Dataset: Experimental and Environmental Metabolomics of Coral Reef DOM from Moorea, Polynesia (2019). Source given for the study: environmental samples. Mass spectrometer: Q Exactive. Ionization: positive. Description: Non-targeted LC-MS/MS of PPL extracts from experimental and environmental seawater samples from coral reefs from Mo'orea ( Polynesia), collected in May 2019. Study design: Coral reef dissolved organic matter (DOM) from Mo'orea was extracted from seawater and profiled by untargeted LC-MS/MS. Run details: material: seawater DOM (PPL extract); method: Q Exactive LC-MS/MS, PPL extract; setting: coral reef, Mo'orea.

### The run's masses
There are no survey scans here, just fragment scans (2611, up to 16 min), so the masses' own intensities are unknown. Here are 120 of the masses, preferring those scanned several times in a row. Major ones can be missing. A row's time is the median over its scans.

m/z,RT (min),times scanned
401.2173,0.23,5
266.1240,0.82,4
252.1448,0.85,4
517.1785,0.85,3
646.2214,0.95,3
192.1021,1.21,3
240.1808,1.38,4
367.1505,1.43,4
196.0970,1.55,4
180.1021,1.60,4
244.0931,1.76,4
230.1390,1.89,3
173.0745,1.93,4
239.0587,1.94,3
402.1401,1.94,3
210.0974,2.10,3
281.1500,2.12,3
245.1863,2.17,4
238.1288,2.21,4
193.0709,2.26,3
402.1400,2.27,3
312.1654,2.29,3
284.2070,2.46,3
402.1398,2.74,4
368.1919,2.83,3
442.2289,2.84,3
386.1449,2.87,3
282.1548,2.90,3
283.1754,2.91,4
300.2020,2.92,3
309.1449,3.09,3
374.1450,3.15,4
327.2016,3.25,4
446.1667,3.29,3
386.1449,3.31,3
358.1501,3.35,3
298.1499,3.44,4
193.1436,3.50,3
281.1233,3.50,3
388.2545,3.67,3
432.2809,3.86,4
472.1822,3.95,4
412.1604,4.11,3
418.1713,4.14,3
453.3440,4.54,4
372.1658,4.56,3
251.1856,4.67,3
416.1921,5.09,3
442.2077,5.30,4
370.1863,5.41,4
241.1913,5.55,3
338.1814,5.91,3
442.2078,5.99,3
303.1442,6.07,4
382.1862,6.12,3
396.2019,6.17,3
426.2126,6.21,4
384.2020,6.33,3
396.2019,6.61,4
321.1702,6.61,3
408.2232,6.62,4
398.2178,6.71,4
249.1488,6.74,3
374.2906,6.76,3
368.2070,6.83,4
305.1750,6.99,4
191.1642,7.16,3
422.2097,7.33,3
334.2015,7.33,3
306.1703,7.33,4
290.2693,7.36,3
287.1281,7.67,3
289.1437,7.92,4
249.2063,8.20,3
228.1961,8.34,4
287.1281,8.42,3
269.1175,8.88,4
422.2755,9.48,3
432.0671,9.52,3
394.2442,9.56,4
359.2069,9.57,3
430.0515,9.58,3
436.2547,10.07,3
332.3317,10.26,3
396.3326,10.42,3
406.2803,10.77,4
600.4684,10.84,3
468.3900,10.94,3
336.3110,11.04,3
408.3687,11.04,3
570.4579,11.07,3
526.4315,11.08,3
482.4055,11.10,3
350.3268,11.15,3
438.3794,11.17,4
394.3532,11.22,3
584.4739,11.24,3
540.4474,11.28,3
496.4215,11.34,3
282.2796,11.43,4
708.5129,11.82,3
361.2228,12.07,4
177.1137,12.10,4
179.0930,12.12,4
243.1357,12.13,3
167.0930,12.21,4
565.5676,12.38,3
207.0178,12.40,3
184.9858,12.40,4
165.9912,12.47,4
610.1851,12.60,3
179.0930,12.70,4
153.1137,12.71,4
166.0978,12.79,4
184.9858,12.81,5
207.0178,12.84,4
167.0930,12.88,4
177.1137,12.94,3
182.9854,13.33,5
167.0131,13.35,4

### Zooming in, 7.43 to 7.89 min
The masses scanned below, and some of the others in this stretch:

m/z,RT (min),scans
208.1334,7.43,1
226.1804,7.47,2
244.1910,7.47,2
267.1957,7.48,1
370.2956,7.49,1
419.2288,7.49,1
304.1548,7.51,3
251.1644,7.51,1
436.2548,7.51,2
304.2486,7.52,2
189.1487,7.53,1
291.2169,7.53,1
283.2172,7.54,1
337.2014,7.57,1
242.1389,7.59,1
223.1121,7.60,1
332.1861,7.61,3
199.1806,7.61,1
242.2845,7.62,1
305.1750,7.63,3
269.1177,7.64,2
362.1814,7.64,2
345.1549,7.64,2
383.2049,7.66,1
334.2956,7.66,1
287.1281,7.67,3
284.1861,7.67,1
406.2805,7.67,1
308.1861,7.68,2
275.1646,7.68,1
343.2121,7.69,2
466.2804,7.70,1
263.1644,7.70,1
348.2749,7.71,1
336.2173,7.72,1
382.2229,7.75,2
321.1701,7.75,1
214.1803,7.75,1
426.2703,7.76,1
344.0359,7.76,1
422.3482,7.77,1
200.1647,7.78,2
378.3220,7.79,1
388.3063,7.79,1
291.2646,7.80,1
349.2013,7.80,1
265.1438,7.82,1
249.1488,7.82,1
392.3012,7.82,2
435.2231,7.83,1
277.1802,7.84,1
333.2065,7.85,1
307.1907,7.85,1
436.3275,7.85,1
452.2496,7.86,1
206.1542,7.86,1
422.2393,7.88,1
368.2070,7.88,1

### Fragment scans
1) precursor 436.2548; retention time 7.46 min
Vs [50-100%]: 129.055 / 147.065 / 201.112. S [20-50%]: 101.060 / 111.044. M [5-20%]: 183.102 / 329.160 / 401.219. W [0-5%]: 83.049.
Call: Tentatively (AA-BD)2 linear, O=C(O)CCCCC(=O)OCCCCOC(=O)CCCCC(=O)OCCCCO (C20H34O9, [M+NH4]+). (p = 0.63). Likely class: Hydroxy acids and derivatives.
Possible structures for C20H34O9 [M+NH4]+ (probability): (AA-BD)2 linear, O=C(O)CCCCC(=O)OCCCCOC(=O)CCCCC(=O)OCCCCO 0.63; none of these 0.37
Peaks: m/z 401.219 C20H33O8+; m/z 201.112 C10H17O4+; m/z 183.102 C10H15O3+; m/z 147.065 C6H11O4+; m/z 129.055 C6H9O3+; m/z 111.044 C6H7O2+; m/z 101.060 C5H9O2+; m/z 83.049 C5H7O+

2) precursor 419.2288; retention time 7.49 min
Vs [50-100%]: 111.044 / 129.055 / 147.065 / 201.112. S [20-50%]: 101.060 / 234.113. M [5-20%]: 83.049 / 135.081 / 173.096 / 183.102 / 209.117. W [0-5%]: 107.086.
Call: Elutes with scan 1, and the two masses fit one molecule, C20H34O9, as [M+NH4]+ there and [M+H]+ here. Tentatively (AA-BD)2 linear, O=C(O)CCCCC(=O)OCCCCOC(=O)CCCCC(=O)OCCCCO (C20H34O9, [M+H]+). (p = 0.59). Likely class: Hydroxy acids and derivatives.
Possible structures for C20H34O9 [M+H]+ (probability): (AA-BD)2 linear, O=C(O)CCCCC(=O)OCCCCOC(=O)CCCCC(=O)OCCCCO 0.59; none of these 0.41
Peaks: m/z 209.117 C12H17O3+; m/z 201.112 C10H17O4+; m/z 183.102 C10H15O3+; m/z 173.096 C12H13O+; m/z 147.065 C6H11O4+; m/z 135.081 C9H11O+; m/z 129.055 C6H9O3+; m/z 111.044 C6H7O2+; m/z 107.086 C8H11+; m/z 101.060 C5H9O2+; m/z 83.049 C5H7O+

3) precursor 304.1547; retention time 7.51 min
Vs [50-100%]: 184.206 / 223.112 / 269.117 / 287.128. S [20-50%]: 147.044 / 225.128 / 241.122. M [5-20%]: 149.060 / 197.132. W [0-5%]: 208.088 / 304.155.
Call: Likely formula C17H18O4 ([M+NH4]+, ion C17H22NO4+). (p = 0.93).
Peaks: m/z 304.155 C17H22NO4+ precursor; m/z 287.128 C17H19O4+; m/z 269.117 C17H17O3+; m/z 241.122 C16H17O2+; m/z 225.128 C16H17O+; m/z 223.112 C16H15O+; m/z 197.132 C15H17+; m/z 149.060 C9H9O2+; m/z 147.044 C9H7O2+

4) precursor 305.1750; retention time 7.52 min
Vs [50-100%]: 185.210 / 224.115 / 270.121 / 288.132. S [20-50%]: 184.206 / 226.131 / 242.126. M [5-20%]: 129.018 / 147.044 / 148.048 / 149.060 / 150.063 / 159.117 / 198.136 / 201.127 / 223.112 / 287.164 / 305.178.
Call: Ion formula C18H25O4+; adduct and structure open. This scan alone may not settle the call. Much of the strong signal is not assigned to this ion.

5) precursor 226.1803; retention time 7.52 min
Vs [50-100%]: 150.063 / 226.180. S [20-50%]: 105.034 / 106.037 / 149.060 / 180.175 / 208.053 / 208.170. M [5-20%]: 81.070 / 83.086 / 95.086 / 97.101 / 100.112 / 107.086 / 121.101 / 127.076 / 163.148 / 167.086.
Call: Ion formula C13H24NO2+; adduct and structure open. This scan alone may not settle the call.

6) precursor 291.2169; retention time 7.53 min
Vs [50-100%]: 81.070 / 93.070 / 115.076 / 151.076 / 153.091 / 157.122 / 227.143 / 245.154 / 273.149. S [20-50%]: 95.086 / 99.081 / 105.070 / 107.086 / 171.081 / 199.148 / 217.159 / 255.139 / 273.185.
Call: Best ion formula, uncertain: C15H31O5+. This scan alone may not settle the call. (p = 0.74).
Peaks: m/z 157.122 C9H17O2+; m/z 153.091 C9H13O2+; m/z 151.076 C9H11O2+; m/z 115.076 C6H11O2+; m/z 107.086 C8H11+; m/z 105.070 C8H9+; m/z 99.081 C6H11O+; m/z 95.086 C7H11+; m/z 93.070 C7H9+; m/z 81.070 C6H9+

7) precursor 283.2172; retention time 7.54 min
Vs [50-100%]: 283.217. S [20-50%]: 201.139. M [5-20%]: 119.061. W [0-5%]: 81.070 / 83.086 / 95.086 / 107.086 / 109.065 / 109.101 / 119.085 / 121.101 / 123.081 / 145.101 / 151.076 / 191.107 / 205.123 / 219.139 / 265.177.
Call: Likely formula C19H26N2 ([M+H]+, ion C19H27N2+). (p = 0.87).
Peaks: m/z 283.217 C19H27N2+ precursor; m/z 201.139 C13H17N2+; m/z 145.101 C11H13+; m/z 121.101 C9H13+; m/z 119.085 C9H11+; m/z 119.061 C7H7N2+; m/z 109.101 C8H13+; m/z 107.086 C8H11+; m/z 95.086 C7H11+; m/z 83.086 C6H11+; m/z 81.070 C6H9+

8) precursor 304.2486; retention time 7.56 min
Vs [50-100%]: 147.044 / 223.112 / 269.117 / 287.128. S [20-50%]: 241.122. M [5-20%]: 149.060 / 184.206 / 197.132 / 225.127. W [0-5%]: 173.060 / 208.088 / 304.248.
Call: Best ion formula, uncertain: C16H34NO4+. This ion alone may not settle the call. Much of the strong signal is not assigned to this ion.

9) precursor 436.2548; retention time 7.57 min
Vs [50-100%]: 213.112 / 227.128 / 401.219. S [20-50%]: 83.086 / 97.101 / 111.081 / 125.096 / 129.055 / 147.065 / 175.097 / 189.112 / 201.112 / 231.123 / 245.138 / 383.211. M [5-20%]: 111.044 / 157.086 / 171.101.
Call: Ion formula C20H38NO9+; adduct and structure open. (p = 1.00). Likely class: Glycerolipids.
Peaks: m/z 245.138 C12H21O5+; m/z 231.123 C11H19O5+; m/z 227.128 C12H19O4+; m/z 213.112 C11H17O4+; m/z 201.112 C10H17O4+; m/z 189.112 C9H17O4+; m/z 175.097 C8H15O4+; m/z 171.101 C9H15O3+; m/z 157.086 C8H13O3+; m/z 147.065 C6H11O4+; m/z 129.055 C6H9O3+; m/z 125.096 C8H13O+; m/z 111.081 C7H11O+; m/z 111.044 C6H7O2+; m/z 97.101 C7H13+; m/z 83.086 C6H11+

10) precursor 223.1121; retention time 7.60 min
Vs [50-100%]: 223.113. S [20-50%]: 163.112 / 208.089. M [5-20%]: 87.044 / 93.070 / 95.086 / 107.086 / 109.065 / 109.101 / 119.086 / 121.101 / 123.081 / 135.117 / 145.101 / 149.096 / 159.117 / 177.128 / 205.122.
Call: Ion formula C16H15O+; adduct and structure open.

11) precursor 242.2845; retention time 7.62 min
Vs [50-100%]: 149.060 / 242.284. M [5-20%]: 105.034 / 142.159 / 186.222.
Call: Ion formula C16H36N+; adduct and structure open. Much of the strong signal is not assigned to this ion.

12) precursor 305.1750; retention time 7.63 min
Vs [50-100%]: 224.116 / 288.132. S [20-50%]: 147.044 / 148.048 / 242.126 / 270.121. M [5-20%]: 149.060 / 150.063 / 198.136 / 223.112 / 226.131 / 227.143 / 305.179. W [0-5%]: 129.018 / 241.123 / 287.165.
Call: Ion formula C18H25O4+; adduct and structure open. This scan alone may not settle the call. Much of the strong signal is not assigned to this ion.

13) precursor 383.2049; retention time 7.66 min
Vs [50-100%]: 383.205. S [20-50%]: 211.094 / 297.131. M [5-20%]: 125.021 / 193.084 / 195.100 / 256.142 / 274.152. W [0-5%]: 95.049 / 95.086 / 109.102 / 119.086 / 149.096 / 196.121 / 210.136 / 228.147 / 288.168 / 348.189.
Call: Best ion formula, uncertain: C18H32NaO7+. This ion alone may not settle the call. (p = 0.81).
Peaks: m/z 383.205 C18H32NaO7+ precursor; m/z 297.131 C13H22NaO6+; m/z 211.094 C9H16NaO4+; m/z 195.100 C9H16NaO3+; m/z 193.084 C9H14NaO3+; m/z 149.096 C10H13O+; m/z 125.021 C4H6NaO3+; m/z 119.086 C9H11+; m/z 109.102 C8H13+; m/z 95.086 C7H11+; m/z 95.049 C6H7O+

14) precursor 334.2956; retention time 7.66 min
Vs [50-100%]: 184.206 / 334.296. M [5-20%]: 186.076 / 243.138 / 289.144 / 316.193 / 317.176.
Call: Best ion formula, uncertain: C18H40NO4+. The call may need more than this one scan. (p = 0.62).
Peaks: m/z 334.296 C18H40NO4+ precursor; m/z 184.206 C12H26N+

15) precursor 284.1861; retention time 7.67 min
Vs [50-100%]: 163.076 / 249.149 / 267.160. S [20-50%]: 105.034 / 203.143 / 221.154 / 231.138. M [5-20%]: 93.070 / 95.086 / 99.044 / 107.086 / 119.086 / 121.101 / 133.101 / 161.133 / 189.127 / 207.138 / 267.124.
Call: Likely formula C15H22O4 ([M+NH4]+, ion C15H26NO4+). (p = 0.96).
Peaks: m/z 267.160 C15H23O4+; m/z 249.149 C15H21O3+; m/z 231.138 C15H19O2+; m/z 221.154 C14H21O2+; m/z 207.138 C13H19O2+; m/z 203.143 C14H19O+; m/z 189.127 C13H17O+; m/z 161.133 C12H17+; m/z 133.101 C10H13+; m/z 121.101 C9H13+; m/z 119.086 C9H11+; m/z 107.086 C8H11+; m/z 105.034 C7H5O+; m/z 99.044 C5H7O2+; m/z 95.086 C7H11+; m/z 93.070 C7H9+

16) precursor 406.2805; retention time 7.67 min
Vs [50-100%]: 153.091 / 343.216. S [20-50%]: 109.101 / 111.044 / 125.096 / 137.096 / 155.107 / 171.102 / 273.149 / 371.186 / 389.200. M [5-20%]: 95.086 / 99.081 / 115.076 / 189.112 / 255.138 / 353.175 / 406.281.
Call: Likely formula C20H36O7 ([M+NH4]+, ion C20H40NO7+). (p = 0.80).
Peaks: m/z 406.281 C20H40NO7+ precursor; m/z 189.112 C9H17O4+; m/z 171.102 C9H15O3+; m/z 155.107 C9H15O2+; m/z 153.091 C9H13O2+; m/z 137.096 C9H13O+; m/z 125.096 C8H13O+; m/z 115.076 C6H11O2+; m/z 111.044 C6H7O2+; m/z 109.101 C8H13+; m/z 99.081 C6H11O+; m/z 95.086 C7H11+

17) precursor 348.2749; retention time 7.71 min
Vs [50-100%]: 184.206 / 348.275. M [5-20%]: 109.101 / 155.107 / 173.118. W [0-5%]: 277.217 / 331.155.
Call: Best ion formula, uncertain: C18H38NO5+. (p = 0.85).
Peaks: m/z 348.275 C18H38NO5+ precursor; m/z 277.217 C18H29O2+; m/z 184.206 C12H26N+; m/z 173.118 C9H17O3+; m/z 155.107 C9H15O2+; m/z 109.101 C8H13+

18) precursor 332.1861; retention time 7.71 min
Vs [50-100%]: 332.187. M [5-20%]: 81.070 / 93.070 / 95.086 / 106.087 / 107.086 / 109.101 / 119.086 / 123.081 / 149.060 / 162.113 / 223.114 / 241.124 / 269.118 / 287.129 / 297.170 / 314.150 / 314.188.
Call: Ion formula C19H26NO4+; adduct and structure open. (p = 1.00).
Peaks: m/z 332.187 C19H26NO4+ precursor; m/z 287.129 C17H19O4+; m/z 269.118 C17H17O3+; m/z 241.124 C16H17O2+; m/z 162.113 C7H16NO3+; m/z 149.060 C9H9O2+; m/z 123.081 C8H11O+; m/z 119.086 C9H11+; m/z 109.101 C8H13+; m/z 107.086 C8H11+; m/z 106.087 C4H12NO2+; m/z 95.086 C7H11+; m/z 93.070 C7H9+; m/z 81.070 C6H9+

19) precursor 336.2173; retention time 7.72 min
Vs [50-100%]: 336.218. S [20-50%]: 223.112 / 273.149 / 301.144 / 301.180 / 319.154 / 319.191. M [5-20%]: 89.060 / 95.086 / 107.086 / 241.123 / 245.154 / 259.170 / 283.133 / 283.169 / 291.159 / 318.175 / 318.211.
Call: Likely formula C19H26O4 ([M+NH4]+, ion C19H30NO4+). This scan alone may not settle the call. (p = 0.84).
Peaks: m/z 336.218 C19H30NO4+ precursor; m/z 319.191 C19H27O4+; m/z 301.180 C19H25O3+; m/z 291.159 C17H23O4+; m/z 283.169 C19H23O2+; m/z 273.149 C17H21O3+; m/z 259.170 C17H23O2+; m/z 245.154 C16H21O2+; m/z 241.123 C16H17O2+; m/z 223.112 C16H15O+; m/z 107.086 C8H11+; m/z 95.086 C7H11+

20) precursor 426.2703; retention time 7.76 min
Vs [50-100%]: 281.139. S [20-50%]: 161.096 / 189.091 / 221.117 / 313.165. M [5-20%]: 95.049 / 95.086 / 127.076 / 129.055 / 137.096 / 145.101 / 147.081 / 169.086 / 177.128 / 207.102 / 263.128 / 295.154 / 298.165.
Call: By mass alone: 169.086 C9H13O3+, 145.101 C11H13+, 137.096 C9H13O+, 129.055 C6H9O3+, 127.076 C7H11O2+, 95.086 C7H11+, 95.049 C6H7O+. Candidate ion formulas, none certain: C19H40NO9+ 0.25.

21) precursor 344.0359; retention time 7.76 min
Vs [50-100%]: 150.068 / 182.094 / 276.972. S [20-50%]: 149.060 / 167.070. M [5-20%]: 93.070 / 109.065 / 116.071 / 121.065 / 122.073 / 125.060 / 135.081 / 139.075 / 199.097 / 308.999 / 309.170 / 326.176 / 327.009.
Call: Mass differences fit NH3 to 327.009. By mass alone: 135.081 C9H11O+, 125.060 C7H9O2+, 121.065 C8H9O+, 116.071 C5H10NO2+, 109.065 C7H9O+, 93.070 C7H9+. Candidate ion formulas, none certain: C14H15ClNO5S+ 0.37.

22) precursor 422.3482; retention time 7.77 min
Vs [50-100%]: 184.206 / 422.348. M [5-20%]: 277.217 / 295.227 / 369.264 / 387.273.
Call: [M+H]+ of C22H47NO6; a weak lead is CCCCCCCCCCNCCOCCOCCOCCOCCOCCO or something close to it. (p = 0.51).
Possible structures for C22H47NO6 [M+H]+ (probability): CCCCCCCCCCNCCOCCOCCOCCOCCOCCO 0.34; none of these 0.66
Peaks: m/z 422.348 C22H48NO6+ precursor; m/z 184.206 C12H26N+

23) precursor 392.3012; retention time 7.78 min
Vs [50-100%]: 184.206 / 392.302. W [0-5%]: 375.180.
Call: Candidate ion formulas, none certain: C20H42NO6+ 0.91. If right, neutral C20H41NO6, [M+H]+.

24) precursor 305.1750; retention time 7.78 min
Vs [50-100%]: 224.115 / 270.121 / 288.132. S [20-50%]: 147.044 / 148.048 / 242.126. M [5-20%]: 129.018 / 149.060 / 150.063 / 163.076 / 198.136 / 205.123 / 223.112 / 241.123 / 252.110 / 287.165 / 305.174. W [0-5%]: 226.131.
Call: Ion formula C18H25O4+; adduct and structure open. This scan alone may not settle the call. Much of the strong signal is not assigned to this ion.

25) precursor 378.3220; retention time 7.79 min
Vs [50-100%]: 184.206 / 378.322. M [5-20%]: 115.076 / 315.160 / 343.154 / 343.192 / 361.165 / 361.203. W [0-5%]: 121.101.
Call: Best ion formula, uncertain: C20H44NO5+. This ion alone may not settle the call. (p = 0.66).
Peaks: m/z 378.322 C20H44NO5+ precursor; m/z 184.206 C12H26N+; m/z 121.101 C9H13+; m/z 115.076 C6H11O2+

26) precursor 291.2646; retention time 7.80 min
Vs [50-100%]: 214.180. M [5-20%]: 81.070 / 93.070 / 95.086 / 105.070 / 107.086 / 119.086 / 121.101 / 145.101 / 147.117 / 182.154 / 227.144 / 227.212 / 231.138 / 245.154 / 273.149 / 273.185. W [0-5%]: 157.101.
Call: By mass alone: 81.070 C6H9+. Candidate ion formulas, none certain: C15H35N2O3+ 0.08.

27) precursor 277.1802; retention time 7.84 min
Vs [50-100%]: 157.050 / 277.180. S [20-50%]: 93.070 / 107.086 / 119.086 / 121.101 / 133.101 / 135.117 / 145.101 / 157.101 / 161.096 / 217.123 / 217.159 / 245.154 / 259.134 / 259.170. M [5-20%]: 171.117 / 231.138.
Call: Ion formula C17H25O3+; adduct and structure open. (p = 0.99).
Peaks: m/z 277.180 C17H25O3+ precursor; m/z 259.170 C17H23O2+; m/z 245.154 C16H21O2+; m/z 231.138 C15H19O2+; m/z 217.159 C15H21O+; m/z 217.123 C14H17O2+; m/z 171.117 C13H15+; m/z 161.096 C11H13O+; m/z 157.101 C12H13+; m/z 145.101 C11H13+; m/z 135.117 C10H15+; m/z 133.101 C10H13+; m/z 121.101 C9H13+; m/z 119.086 C9H11+; m/z 107.086 C8H11+; m/z 93.070 C7H9+

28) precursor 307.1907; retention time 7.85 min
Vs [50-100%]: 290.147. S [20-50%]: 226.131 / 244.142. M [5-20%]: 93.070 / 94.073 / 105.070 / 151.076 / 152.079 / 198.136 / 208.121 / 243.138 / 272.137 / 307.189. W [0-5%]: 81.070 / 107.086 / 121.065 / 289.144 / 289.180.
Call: Ion formula C18H27O4+; adduct and structure open. This scan alone may not settle the call. Much of the strong signal is not assigned to this ion.

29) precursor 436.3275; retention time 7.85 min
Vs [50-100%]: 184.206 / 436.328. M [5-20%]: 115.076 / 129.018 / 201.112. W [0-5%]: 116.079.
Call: Candidate ion formulas, none certain: C22H46NO7+ 0.66. Assuming C22H46NO7+: fragments: 201.112 C10H17O4+, 184.206 C12H26N+, 129.018 C5H5O4+, 115.076 C6H11O2+.

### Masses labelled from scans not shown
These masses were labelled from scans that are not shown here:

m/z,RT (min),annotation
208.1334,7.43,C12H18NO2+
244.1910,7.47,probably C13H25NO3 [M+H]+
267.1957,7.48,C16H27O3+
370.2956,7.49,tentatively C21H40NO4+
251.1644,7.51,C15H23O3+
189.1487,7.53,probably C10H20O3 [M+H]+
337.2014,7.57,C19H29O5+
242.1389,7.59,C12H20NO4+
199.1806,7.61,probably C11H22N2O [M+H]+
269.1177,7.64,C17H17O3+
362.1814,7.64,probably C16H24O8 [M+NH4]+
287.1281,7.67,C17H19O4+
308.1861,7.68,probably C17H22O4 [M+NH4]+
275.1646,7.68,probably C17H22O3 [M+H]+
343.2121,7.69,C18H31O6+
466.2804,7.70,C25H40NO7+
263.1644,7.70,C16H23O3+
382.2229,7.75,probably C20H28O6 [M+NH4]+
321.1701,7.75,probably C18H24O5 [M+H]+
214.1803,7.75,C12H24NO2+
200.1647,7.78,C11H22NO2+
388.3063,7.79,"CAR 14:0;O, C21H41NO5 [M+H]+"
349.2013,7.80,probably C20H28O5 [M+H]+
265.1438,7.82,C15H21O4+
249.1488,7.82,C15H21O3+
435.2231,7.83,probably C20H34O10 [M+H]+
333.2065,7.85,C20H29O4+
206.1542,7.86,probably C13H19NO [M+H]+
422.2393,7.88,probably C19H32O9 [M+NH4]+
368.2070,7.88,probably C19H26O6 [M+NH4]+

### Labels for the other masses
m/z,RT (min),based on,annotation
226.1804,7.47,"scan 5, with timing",probably [M+H-H2O]+ of the molecule that gives 244.1910 (C13H25NO3)
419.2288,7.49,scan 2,"tentatively (AA-BD)2 linear, C20H34O9 [M+H]+, usually a lab contaminant"
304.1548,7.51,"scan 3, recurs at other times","probably C17H18O4 [M+NH4]+ (perhaps background, or a peak's tail)"
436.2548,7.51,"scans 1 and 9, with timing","probably [M+NH4]+ of the molecule that gives 419.2288 (tentatively (AA-BD)2 linear), usually a lab contaminant"
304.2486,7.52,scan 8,tentatively C16H34NO4+ (the spectrum may be mixed)
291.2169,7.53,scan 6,tentatively C15H31O5+
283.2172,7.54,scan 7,probably C19H26N2 [M+H]+
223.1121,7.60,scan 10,probably C16H15O+
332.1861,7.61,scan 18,C19H26NO4+
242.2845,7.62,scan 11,probably C16H36N+ (the spectrum may be mixed)
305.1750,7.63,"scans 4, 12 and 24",probably C18H25O4+ (the spectrum may be mixed)
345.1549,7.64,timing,probably [M+H]+ of the molecule that gives 362.1814 (C16H24O8)
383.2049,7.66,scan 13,tentatively C18H32NaO7+
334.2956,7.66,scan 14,"tentatively C18H40NO4+, in a PEG-type series, so probably a contaminant"
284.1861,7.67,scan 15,probably C15H22O4 [M+NH4]+
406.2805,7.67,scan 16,probably C20H36O7 [M+NH4]+
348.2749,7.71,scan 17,tentatively C18H38NO5+
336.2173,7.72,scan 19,probably C19H26O4 [M+NH4]+
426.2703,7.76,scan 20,unassigned
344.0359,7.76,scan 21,unassigned
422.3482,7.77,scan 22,"tentatively CCCCCCCCCCNCCOCCOCCOCCOCCOCCO or an isomer, C22H47NO6 [M+H]+, usually a lab contaminant"
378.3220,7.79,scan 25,"tentatively C20H44NO5+, in a PEG-type series, so probably a contaminant"
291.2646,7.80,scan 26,unassigned
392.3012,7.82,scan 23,unassigned
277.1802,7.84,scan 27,C17H25O3+
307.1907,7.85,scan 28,probably C18H27O4+ (the spectrum may be mixed)
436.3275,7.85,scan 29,unassigned
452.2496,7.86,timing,probably [M+NH4]+ of the molecule that gives 435.2231 (C20H34O10)

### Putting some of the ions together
- At 7.47 min, 2 masses probably come from one molecule, C13H25NO3: 244.1910 [M+H]+ and 226.1804 [M+H-H2O]+.
- At 7.49 min, 2 masses probably come from one molecule, tentatively (AA-BD)2 linear (C20H34O9), usually a lab contaminant: 419.2288 [M+H]+ and 436.2548 [M+NH4]+.
- At 7.64 min, 2 masses probably come from one molecule, C16H24O8: 362.1814 [M+NH4]+ and 345.1549 [M+H]+.
- At 7.83 min, 2 masses probably come from one molecule, C20H34O10: 435.2231 [M+H]+ and 452.2496 [M+NH4]+.